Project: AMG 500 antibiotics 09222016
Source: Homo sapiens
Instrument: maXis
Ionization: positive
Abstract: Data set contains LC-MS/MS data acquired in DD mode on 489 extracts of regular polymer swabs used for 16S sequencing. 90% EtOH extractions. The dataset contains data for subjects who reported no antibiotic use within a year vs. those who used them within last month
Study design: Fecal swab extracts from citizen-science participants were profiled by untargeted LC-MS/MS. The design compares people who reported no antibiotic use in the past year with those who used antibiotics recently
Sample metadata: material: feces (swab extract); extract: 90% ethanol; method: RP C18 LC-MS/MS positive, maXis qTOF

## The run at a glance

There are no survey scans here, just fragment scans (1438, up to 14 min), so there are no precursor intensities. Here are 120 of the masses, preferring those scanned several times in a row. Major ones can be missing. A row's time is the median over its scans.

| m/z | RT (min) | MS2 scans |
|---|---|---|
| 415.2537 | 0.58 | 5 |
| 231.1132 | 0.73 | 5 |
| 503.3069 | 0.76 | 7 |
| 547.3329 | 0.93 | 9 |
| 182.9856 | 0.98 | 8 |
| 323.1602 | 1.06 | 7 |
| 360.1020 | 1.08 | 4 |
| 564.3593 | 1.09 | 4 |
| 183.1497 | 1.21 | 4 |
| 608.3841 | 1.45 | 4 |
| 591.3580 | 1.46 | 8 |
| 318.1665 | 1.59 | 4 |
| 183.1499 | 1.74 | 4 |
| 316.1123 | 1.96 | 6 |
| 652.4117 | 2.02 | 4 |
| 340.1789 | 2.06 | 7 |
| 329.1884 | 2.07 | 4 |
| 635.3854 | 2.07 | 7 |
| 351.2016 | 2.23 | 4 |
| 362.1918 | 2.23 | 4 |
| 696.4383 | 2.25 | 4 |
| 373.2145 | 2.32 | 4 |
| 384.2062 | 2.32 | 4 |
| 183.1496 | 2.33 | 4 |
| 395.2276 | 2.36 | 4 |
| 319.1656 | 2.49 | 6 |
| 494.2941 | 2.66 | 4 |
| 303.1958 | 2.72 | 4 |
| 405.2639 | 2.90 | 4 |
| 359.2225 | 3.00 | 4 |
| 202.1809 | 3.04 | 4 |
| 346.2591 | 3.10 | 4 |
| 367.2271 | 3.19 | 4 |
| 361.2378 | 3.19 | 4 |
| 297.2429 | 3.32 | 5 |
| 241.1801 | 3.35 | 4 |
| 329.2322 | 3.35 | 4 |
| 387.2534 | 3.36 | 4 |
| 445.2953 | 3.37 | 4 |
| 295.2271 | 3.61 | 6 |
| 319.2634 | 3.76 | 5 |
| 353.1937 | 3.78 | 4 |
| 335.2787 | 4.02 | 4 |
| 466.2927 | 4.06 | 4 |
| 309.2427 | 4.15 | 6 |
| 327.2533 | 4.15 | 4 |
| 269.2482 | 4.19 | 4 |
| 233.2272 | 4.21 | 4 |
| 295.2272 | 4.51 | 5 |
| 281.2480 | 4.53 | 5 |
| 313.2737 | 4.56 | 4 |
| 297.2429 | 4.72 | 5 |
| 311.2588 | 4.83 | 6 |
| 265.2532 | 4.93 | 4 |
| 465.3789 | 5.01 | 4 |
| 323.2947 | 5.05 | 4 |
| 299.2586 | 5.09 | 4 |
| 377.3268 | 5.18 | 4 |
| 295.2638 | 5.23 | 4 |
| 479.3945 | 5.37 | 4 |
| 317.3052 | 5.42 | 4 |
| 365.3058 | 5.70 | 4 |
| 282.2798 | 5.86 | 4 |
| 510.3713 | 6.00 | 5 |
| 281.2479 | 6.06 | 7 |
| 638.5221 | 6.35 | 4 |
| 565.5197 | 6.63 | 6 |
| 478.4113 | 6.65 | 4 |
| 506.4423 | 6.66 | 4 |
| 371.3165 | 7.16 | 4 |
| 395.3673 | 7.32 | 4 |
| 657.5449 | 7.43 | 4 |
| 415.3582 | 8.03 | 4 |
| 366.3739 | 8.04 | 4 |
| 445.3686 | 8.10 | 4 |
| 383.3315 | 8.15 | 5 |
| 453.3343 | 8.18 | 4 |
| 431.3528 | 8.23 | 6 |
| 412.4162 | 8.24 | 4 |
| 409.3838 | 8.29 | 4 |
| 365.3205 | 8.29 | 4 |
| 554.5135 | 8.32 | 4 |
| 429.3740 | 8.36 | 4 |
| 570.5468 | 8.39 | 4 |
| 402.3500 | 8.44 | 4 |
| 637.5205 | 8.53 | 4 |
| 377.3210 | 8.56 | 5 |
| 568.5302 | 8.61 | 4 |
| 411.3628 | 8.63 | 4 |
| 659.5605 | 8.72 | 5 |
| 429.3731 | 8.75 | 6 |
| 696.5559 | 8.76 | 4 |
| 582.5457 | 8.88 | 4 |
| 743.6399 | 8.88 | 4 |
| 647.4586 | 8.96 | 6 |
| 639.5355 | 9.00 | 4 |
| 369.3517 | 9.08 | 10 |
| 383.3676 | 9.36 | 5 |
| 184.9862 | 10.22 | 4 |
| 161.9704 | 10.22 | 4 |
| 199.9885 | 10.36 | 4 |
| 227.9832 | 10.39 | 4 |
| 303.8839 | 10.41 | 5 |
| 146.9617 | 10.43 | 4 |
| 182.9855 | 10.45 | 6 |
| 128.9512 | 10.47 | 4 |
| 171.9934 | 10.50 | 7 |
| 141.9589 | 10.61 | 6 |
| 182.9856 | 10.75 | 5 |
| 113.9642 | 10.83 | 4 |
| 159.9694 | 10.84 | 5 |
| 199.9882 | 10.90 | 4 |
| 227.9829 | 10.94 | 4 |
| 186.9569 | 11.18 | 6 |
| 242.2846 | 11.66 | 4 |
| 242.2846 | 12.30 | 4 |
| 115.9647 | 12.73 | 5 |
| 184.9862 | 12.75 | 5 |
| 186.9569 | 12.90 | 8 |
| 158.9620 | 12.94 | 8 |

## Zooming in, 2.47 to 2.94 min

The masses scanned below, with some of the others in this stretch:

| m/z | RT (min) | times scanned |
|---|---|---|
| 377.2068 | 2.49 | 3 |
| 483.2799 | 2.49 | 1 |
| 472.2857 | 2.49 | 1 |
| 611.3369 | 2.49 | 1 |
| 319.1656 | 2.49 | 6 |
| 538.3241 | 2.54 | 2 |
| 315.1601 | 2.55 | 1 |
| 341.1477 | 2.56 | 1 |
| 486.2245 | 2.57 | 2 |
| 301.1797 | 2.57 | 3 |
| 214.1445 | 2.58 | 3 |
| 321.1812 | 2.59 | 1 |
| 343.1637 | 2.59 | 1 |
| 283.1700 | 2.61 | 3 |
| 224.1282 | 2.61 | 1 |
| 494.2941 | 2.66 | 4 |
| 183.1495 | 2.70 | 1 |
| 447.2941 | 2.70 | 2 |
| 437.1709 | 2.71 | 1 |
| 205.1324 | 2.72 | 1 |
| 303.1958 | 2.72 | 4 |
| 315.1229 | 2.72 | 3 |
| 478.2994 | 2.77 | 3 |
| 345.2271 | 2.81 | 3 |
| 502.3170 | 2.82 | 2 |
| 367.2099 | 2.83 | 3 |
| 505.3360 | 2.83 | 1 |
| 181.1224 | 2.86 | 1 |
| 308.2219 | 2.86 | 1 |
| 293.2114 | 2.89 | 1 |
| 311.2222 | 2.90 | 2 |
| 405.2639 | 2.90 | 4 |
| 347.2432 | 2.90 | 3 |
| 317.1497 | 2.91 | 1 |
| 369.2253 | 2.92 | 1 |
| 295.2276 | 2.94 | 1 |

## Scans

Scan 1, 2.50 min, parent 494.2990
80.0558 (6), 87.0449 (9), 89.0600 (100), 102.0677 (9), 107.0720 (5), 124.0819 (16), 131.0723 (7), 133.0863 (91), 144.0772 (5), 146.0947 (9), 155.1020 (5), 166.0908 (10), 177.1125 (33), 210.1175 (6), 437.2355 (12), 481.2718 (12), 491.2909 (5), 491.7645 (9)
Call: Fragments with one fitting formula: 133.0863 C6H13O3+, 89.0600 C4H9O2+, 87.0449 C4H7O2+. Possible markers: 133.0863 (polyethylene glycol unit), 89.0600 (polyethylene glycol unit). No formula scored well. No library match.

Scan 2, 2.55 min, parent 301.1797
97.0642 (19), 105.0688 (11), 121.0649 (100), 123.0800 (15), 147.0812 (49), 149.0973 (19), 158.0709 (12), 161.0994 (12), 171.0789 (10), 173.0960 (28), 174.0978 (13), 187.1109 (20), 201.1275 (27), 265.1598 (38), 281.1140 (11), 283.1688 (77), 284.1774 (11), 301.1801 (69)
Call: Ion formula C19H25O3+; adduct and structure open. Confidence 1.00. Class: Steroids and steroid derivatives.
Annotated peaks:
  97.0642 C6H9O+
  121.0649 C8H9O+
  123.0800 C8H11O+
  147.0812 C10H11O+
  149.0973 C10H13O+
  173.0960 C12H13O+
  201.1275 C14H17O+
  265.1598 C19H21O+
  283.1688 C19H23O2+
  284.1774 C19H24O2+•
  301.1801 C19H25O3+ (precursor)

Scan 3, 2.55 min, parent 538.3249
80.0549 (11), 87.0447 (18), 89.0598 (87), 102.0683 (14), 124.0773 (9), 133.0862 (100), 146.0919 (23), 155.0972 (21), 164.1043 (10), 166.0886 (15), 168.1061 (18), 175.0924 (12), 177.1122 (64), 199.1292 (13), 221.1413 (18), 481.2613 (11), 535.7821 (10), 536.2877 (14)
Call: Fragments with one fitting formula: 146.0919 C5H12N3O2+, 89.0598 C4H9O2+, 87.0447 C4H7O2+. Possible markers: 89.0598 (polyethylene glycol unit). No formula scored well. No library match.

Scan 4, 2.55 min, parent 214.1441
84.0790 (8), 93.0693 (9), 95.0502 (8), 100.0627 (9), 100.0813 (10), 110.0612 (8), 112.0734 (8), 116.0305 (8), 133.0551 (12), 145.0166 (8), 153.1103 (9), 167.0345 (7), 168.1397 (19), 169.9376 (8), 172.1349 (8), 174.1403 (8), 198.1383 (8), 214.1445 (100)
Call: Tentative composition C11H20NO3+.

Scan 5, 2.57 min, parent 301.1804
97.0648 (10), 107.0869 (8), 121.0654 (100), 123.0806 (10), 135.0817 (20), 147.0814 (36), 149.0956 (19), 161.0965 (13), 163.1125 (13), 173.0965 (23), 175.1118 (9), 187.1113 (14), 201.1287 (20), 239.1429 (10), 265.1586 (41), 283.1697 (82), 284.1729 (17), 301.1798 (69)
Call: Ion C19H25O3+, likely [M+H]+ of C19H24O3; structure open. Confidence 1.00. Class: Steroids and steroid derivatives.
Annotated peaks:
  97.0648 C6H9O+
  121.0654 C8H9O+
  123.0806 C8H11O+
  147.0814 C10H11O+
  149.0956 C10H13O+
  161.0965 C11H13O+
  163.1125 C11H15O+
  173.0965 C12H13O+
  175.1118 C12H15O+
  187.1113 C13H15O+
  201.1287 C14H17O+
  239.1429 C17H19O+
  265.1586 C19H21O+
  283.1697 C19H23O2+
  301.1798 C19H25O3+ (precursor)
Structure candidates for C19H24O3 [M+H]+, most likely first:
  CC12C=CC(=O)C=C1CCC1C2C(O)CC2(C)C(=O)CCC12, p=0.15
  CC12C=CC(=O)CC1=CC(O)C1C2CCC2(C)C(=O)CCC12, p=0.04
  CC12C=CC(=O)C=C1CCC1C2CC(O)C2(C)C(=O)CCC12, p=0.03
  14-Hydroxyandrosta-1,4-diene-3,17-dione, CC12C=CC(=O)C=C1CCC1C2CCC2(C)C(=O)CCC12O, p=0.03
  none of these, p=0.75

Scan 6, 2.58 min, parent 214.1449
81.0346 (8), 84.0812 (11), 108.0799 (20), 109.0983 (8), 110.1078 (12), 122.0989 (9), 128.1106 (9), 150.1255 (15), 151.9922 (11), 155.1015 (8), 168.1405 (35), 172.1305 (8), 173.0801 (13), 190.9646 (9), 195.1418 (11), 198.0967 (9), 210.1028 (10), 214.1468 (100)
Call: Neutral losses: CH2O2 to 168.1405. Fragments with one fitting formula: 84.0812 C5H10N+. Possible markers: 84.0812 (lysine or pipecolate immonium). No formula scored well. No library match.

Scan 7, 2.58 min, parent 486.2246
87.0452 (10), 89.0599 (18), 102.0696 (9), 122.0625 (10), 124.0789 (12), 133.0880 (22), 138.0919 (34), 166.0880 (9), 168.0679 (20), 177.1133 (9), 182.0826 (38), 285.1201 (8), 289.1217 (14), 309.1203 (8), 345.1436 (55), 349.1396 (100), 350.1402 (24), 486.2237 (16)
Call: Fragments with one fitting formula: 138.0919 C8H12NO+, 89.0599 C4H9O2+, 87.0452 C4H7O2+. Possible markers: 89.0599 (polyethylene glycol unit). No formula scored well. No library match.

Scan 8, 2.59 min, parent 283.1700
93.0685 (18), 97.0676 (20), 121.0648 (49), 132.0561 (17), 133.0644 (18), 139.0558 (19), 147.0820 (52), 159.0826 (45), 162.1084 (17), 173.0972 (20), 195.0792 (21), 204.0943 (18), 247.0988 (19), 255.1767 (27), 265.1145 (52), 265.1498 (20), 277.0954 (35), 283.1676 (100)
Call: Elutes with scan 5, and the two masses fit one molecule, C19H24O3, as [M+H]+ there and [M+H-H2O]+ here. Going by this scan only: No formula scored well. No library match.

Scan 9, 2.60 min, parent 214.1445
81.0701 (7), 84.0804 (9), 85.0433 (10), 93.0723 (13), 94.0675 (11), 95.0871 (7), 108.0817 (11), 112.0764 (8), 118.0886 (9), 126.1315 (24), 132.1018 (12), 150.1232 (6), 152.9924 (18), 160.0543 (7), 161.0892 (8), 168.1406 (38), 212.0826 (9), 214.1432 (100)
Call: Ion formula C11H20NO3+; adduct and structure open.

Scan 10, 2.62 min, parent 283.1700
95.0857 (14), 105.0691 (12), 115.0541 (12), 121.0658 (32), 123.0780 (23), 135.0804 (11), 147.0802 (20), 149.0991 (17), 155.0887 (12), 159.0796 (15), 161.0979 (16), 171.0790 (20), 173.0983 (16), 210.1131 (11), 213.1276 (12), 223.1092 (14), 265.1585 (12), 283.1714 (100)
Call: Elutes with scan 5, and the two masses fit one molecule, C19H24O3, as [M+H]+ there and [M+H-H2O]+ here. That would make the ion C19H23O2+.

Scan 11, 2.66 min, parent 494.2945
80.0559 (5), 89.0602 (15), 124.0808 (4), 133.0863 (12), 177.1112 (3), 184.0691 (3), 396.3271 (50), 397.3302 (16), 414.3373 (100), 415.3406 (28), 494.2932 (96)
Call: Ion C27H44NO5S+, likely [M+H]+ of C27H43NO5S; structure open. Confidence 0.79.
Annotated peaks:
  396.3271 C27H42NO+
  414.3373 C27H44NO2+
  494.2932 C27H44NO5S+ (precursor)

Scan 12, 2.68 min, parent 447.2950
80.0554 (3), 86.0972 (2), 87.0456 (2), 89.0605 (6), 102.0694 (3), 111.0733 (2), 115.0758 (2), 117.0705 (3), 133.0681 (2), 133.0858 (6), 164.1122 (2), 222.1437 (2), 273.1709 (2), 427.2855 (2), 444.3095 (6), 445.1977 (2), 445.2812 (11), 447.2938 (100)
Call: Fragments with one fitting formula: 117.0705 C9H9+, 115.0758 C6H11O2+, 89.0605 C4H9O2+, 86.0972 C5H12N+. Possible markers: 89.0605 (polyethylene glycol unit), 86.0972 (leucine or isoleucine immonium). No formula scored well. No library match.

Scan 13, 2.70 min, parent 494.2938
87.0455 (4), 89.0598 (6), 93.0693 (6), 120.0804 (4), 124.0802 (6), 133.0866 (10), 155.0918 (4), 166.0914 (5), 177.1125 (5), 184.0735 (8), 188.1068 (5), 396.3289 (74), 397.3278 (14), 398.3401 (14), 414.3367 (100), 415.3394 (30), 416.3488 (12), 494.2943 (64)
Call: Ion C27H44NO5S+, likely [M+H]+ of C27H43NO5S; structure open. Confidence 0.77.
Annotated peaks:
  93.0693 C7H9+
  188.1068 C12H14NO+
  396.3289 C27H42NO+
  398.3401 C27H44NO+
  414.3367 C27H44NO2+
  494.2943 C27H44NO5S+ (precursor)

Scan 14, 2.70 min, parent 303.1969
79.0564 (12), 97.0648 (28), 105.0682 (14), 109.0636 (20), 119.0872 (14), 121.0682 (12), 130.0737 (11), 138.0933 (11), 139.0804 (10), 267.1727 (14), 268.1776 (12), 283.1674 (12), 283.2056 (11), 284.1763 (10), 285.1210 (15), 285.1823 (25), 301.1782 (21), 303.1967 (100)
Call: Tentative composition C19H27O3+.

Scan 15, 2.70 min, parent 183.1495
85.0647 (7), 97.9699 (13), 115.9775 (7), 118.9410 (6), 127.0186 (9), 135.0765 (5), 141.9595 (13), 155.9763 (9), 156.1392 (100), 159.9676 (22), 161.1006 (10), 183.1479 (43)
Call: Ion C10H19N2O+, likely [M+H]+ of C10H18N2O; structure open. Confidence 0.88.
Annotated peaks:
  85.0647 C5H9O+
  156.1392 C9H18NO+
  183.1479 C10H19N2O+ (precursor)

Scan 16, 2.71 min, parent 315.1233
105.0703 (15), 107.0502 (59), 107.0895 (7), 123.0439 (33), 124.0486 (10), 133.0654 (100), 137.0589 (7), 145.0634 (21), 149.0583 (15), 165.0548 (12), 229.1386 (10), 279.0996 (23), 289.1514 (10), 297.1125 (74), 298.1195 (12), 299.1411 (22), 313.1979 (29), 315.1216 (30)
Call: Ion C18H19O5+, likely [M+H]+ of C18H18O5; structure open. Confidence 0.93. Class: Furanoid lignans.
Annotated peaks:
  105.0703 C8H9+
  107.0502 C7H7O+
  123.0439 C7H7O2+
  133.0654 C9H9O+
  165.0548 C9H9O3+
  297.1125 C18H17O4+
  298.1195 C18H18O4+•
  315.1216 C18H19O5+ (precursor)
Structure candidates for C18H18O5 [M+H]+, most likely first:
  5-Hydroxyenterolactone, O=C1OCC(Cc2cccc(O)c2)C1Cc1cc(O)cc(O)c1, p=0.26
  4'-Hydroxyenterolactone, O=C1OCC(Cc2ccc(O)c(O)c2)C1Cc1cccc(O)c1, p=0.10
  4-Hydroxyenterolactone, O=C1OCC(Cc2cccc(O)c2)C1Cc1ccc(O)c(O)c1, p=0.08
  6'-Hydroxyenterolactone, O=C1OCC(Cc2cc(O)ccc2O)C1Cc1cccc(O)c1, p=0.04
  6-Hydroxyenterolactone, O=C1OCC(Cc2cccc(O)c2)C1Cc1cc(O)ccc1O, p=0.04
  none of these, p=0.48

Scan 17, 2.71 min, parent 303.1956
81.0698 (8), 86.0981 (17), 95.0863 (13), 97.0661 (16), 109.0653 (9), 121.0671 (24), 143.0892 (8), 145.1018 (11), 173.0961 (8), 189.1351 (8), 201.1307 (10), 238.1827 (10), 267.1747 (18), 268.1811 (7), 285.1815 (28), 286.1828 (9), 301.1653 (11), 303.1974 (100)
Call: Neutral losses: 2 H2O to 267.1747. Fragments with one fitting formula: 145.1018 C11H13+, 109.0653 C7H9O+, 95.0863 C7H11+, 81.0698 C6H9+. No formula scored well. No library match.

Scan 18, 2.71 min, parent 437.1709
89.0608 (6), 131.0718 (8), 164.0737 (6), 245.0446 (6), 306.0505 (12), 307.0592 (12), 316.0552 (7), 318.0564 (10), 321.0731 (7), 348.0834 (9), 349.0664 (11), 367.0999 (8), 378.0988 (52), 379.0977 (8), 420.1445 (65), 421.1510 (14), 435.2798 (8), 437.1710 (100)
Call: Tentative composition C24H25N2O6+. Confidence 0.80.
Annotated peaks:
  245.0446 C13H9O5+
  307.0592 C18H11O5+
  378.0988 C21H16NO6+
  420.1445 C24H22NO6+
  421.1510 C24H23NO6+•
  437.1710 C24H25N2O6+ (precursor)

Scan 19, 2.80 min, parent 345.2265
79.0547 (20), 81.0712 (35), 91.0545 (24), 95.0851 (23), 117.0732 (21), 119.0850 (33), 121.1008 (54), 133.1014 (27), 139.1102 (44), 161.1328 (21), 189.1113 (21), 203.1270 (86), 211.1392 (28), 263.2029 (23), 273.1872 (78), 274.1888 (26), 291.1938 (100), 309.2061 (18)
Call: Ion formula C18H33O6+; adduct and structure open. A better scan would help confirm this.

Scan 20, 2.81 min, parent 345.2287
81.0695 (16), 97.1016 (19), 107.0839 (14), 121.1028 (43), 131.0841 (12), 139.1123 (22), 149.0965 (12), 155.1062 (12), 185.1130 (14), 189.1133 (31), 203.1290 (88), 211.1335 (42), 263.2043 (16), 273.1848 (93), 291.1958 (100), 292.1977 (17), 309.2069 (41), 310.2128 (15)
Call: Ion C18H33O6+, likely [M+H]+ of C18H32O6; structure open. Confidence 0.92.
Annotated peaks:
  81.0695 C6H9+
  97.1016 C7H13+
  139.1123 C9H15O+
  149.0965 C10H13O+
  155.1062 C9H15O2+
  189.1133 C9H17O4+
  203.1290 C10H19O4+
  211.1335 C12H19O3+
  273.1848 C18H25O2+
  291.1958 C18H27O3+
  309.2069 C18H29O4+

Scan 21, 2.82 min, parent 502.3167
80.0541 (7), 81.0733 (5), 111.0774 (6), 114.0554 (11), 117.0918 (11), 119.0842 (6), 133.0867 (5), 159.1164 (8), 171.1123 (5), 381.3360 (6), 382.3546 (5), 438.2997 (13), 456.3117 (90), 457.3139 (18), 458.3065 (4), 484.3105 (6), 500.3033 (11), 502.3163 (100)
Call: Tentative composition C29H44NO6+. Confidence 0.89.
Annotated peaks:
  114.0554 C5H8NO2+
  117.0918 C6H13O2+
  159.1164 C12H15+
  438.2997 C28H40NO3+
  456.3117 C28H42NO4+
  502.3163 C29H44NO6+ (precursor)

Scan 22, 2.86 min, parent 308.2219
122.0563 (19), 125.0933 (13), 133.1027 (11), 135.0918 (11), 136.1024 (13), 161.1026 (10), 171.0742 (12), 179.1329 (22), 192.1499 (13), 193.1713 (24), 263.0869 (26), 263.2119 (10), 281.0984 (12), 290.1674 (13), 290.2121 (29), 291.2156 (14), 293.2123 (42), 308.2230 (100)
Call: Tentative composition C18H30NO3+.

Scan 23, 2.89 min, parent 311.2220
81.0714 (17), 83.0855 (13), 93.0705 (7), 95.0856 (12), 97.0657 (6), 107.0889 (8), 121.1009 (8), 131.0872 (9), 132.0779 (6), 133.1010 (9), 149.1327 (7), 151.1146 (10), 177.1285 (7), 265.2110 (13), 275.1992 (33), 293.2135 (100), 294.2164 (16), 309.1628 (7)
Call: Ion C18H31O4+, likely [M+H]+ of C18H30O4; structure open.

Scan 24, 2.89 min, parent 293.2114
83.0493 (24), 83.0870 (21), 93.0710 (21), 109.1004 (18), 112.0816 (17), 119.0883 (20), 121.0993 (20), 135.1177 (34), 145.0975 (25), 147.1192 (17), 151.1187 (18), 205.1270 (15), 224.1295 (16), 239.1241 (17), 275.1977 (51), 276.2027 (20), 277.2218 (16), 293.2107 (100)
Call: Fragments with one fitting formula: 135.1177 C10H15+, 109.1004 C8H13+, 93.0710 C7H9+. No formula scored well. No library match.

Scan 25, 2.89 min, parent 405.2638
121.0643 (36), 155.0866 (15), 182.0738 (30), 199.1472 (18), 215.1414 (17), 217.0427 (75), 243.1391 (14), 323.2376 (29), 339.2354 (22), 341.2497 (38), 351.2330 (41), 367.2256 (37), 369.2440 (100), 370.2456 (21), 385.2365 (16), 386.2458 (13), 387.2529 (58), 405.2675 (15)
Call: Ion formula C24H37O5+; adduct and structure open. Confidence 1.00. Class: Steroids and steroid derivatives.
Annotated peaks:
  121.0643 C8H9O+
  155.0866 C12H11+
  182.0738 C13H10O+•
  243.1391 C16H19O2+
  323.2376 C23H31O+
  341.2497 C23H33O2+
  351.2330 C24H31O2+
  369.2440 C24H33O3+
  386.2458 C24H34O4+•
  387.2529 C24H35O4+
  405.2675 C24H37O5+ (precursor)
Structure candidates for C24H36O5 [M+H]+, most likely first:
  2beta,3beta-Dihydroxy-6-oxo-5alpha-chol-7-en-24-oic acid, CC(CCC(=O)O)C1CCC2C3=CC(=O)C4CC(O)C(O)CC4(C)C3CCC21C, p=0.06
  3alpha-Hydroxy-1,7-dioxo-5beta-cholan-24-oic Acid, CC(CCC(=O)O)C1CCC2C3C(=O)CC4CC(O)CC(=O)C4(C)C3CCC12C, p=0.04
  3alpha-Hydroxy-11,12-dioxo-5beta-cholan-24-oic Acid, CC(CCC(=O)O)C1CCC2C3CCC4CC(O)CCC4(C)C3C(=O)C(=O)C12C, p=0.03
  none of these, p=0.87

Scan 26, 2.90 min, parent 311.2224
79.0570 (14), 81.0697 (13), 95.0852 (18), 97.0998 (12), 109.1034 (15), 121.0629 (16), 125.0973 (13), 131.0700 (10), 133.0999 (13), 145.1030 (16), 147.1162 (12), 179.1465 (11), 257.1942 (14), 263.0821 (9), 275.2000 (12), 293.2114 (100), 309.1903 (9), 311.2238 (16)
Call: Ion formula C18H31O4+; adduct and structure open. Confidence 1.00.
Annotated peaks:
  81.0697 C6H9+
  95.0852 C7H11+
  125.0973 C8H13O+
  131.0700 C6H11O3+
  147.1162 C11H15+
  275.2000 C18H27O2+
  293.2114 C18H29O3+
  311.2238 C18H31O4+ (precursor)

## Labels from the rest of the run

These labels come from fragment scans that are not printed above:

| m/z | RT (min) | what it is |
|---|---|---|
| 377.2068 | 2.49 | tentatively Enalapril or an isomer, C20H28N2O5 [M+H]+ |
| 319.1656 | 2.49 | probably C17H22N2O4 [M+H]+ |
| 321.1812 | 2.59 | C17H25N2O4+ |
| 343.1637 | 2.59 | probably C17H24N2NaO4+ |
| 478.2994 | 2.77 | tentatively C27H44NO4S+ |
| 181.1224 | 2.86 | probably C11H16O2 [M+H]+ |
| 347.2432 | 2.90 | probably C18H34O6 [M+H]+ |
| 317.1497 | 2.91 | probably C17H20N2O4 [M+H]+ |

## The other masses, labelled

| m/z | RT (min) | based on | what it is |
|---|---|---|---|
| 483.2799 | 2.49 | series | probably an ethoxylated polymer, one of a series 44.026 Da apart in neutral mass |
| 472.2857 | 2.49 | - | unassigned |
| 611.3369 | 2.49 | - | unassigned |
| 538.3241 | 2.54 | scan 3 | unassigned |
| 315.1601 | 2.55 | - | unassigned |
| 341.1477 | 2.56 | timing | probably [M+Na]+ of the molecule that gives 319.1656 (C17H22N2O4) |
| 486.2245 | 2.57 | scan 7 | unassigned |
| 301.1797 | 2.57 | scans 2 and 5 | probably C19H24O3 [M+H]+ |
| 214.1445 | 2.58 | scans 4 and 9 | tentatively C11H20NO3+ |
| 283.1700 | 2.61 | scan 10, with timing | probably [M+H-H2O]+ of the molecule that gives 301.1797 (C19H24O3) |
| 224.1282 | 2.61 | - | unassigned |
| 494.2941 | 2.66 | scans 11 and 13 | probably C27H43NO5S [M+H]+ |
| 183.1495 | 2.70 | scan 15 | probably C10H18N2O [M+H]+ |
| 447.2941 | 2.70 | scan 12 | unassigned |
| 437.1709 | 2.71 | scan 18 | tentatively C24H25N2O6+ |
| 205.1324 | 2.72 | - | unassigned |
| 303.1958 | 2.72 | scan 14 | tentatively C19H27O3+ |
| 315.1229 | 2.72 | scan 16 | probably C18H18O5 [M+H]+ |
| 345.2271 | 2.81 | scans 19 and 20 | probably C18H32O6 [M+H]+ |
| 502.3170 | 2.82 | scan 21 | tentatively C29H44NO6+ |
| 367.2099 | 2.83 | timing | probably [M+Na]+ of the molecule that gives 345.2271 (C18H32O6) |
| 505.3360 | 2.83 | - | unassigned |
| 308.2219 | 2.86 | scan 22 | tentatively C18H30NO3+ |
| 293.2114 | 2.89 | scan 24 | unassigned |
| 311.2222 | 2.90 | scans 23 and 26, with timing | probably [M+H-2H2O]+ of the molecule that gives 347.2432 (C18H34O6) |
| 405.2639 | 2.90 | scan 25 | C24H37O5+ |
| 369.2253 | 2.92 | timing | probably [M+Na]+ of the molecule that gives 347.2432 (C18H34O6) |
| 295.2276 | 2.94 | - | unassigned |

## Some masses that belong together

- At 2.49 min, 2 masses probably come from one molecule, C17H22N2O4: 319.1656 [M+H]+ and 341.1477 [M+Na]+.
- At 2.57 min, 2 masses probably come from one molecule, C19H24O3: 301.1797 [M+H]+ and 283.1700 [M+H-H2O]+.
- At 2.81 min, 2 masses probably come from one molecule, C18H32O6: 345.2271 [M+H]+ and 367.2099 [M+Na]+.
- At 2.90 min, 3 masses probably come from one molecule, C18H34O6: 347.2432 [M+H]+, 369.2253 [M+Na]+ and 311.2222 [M+H-2H2O]+.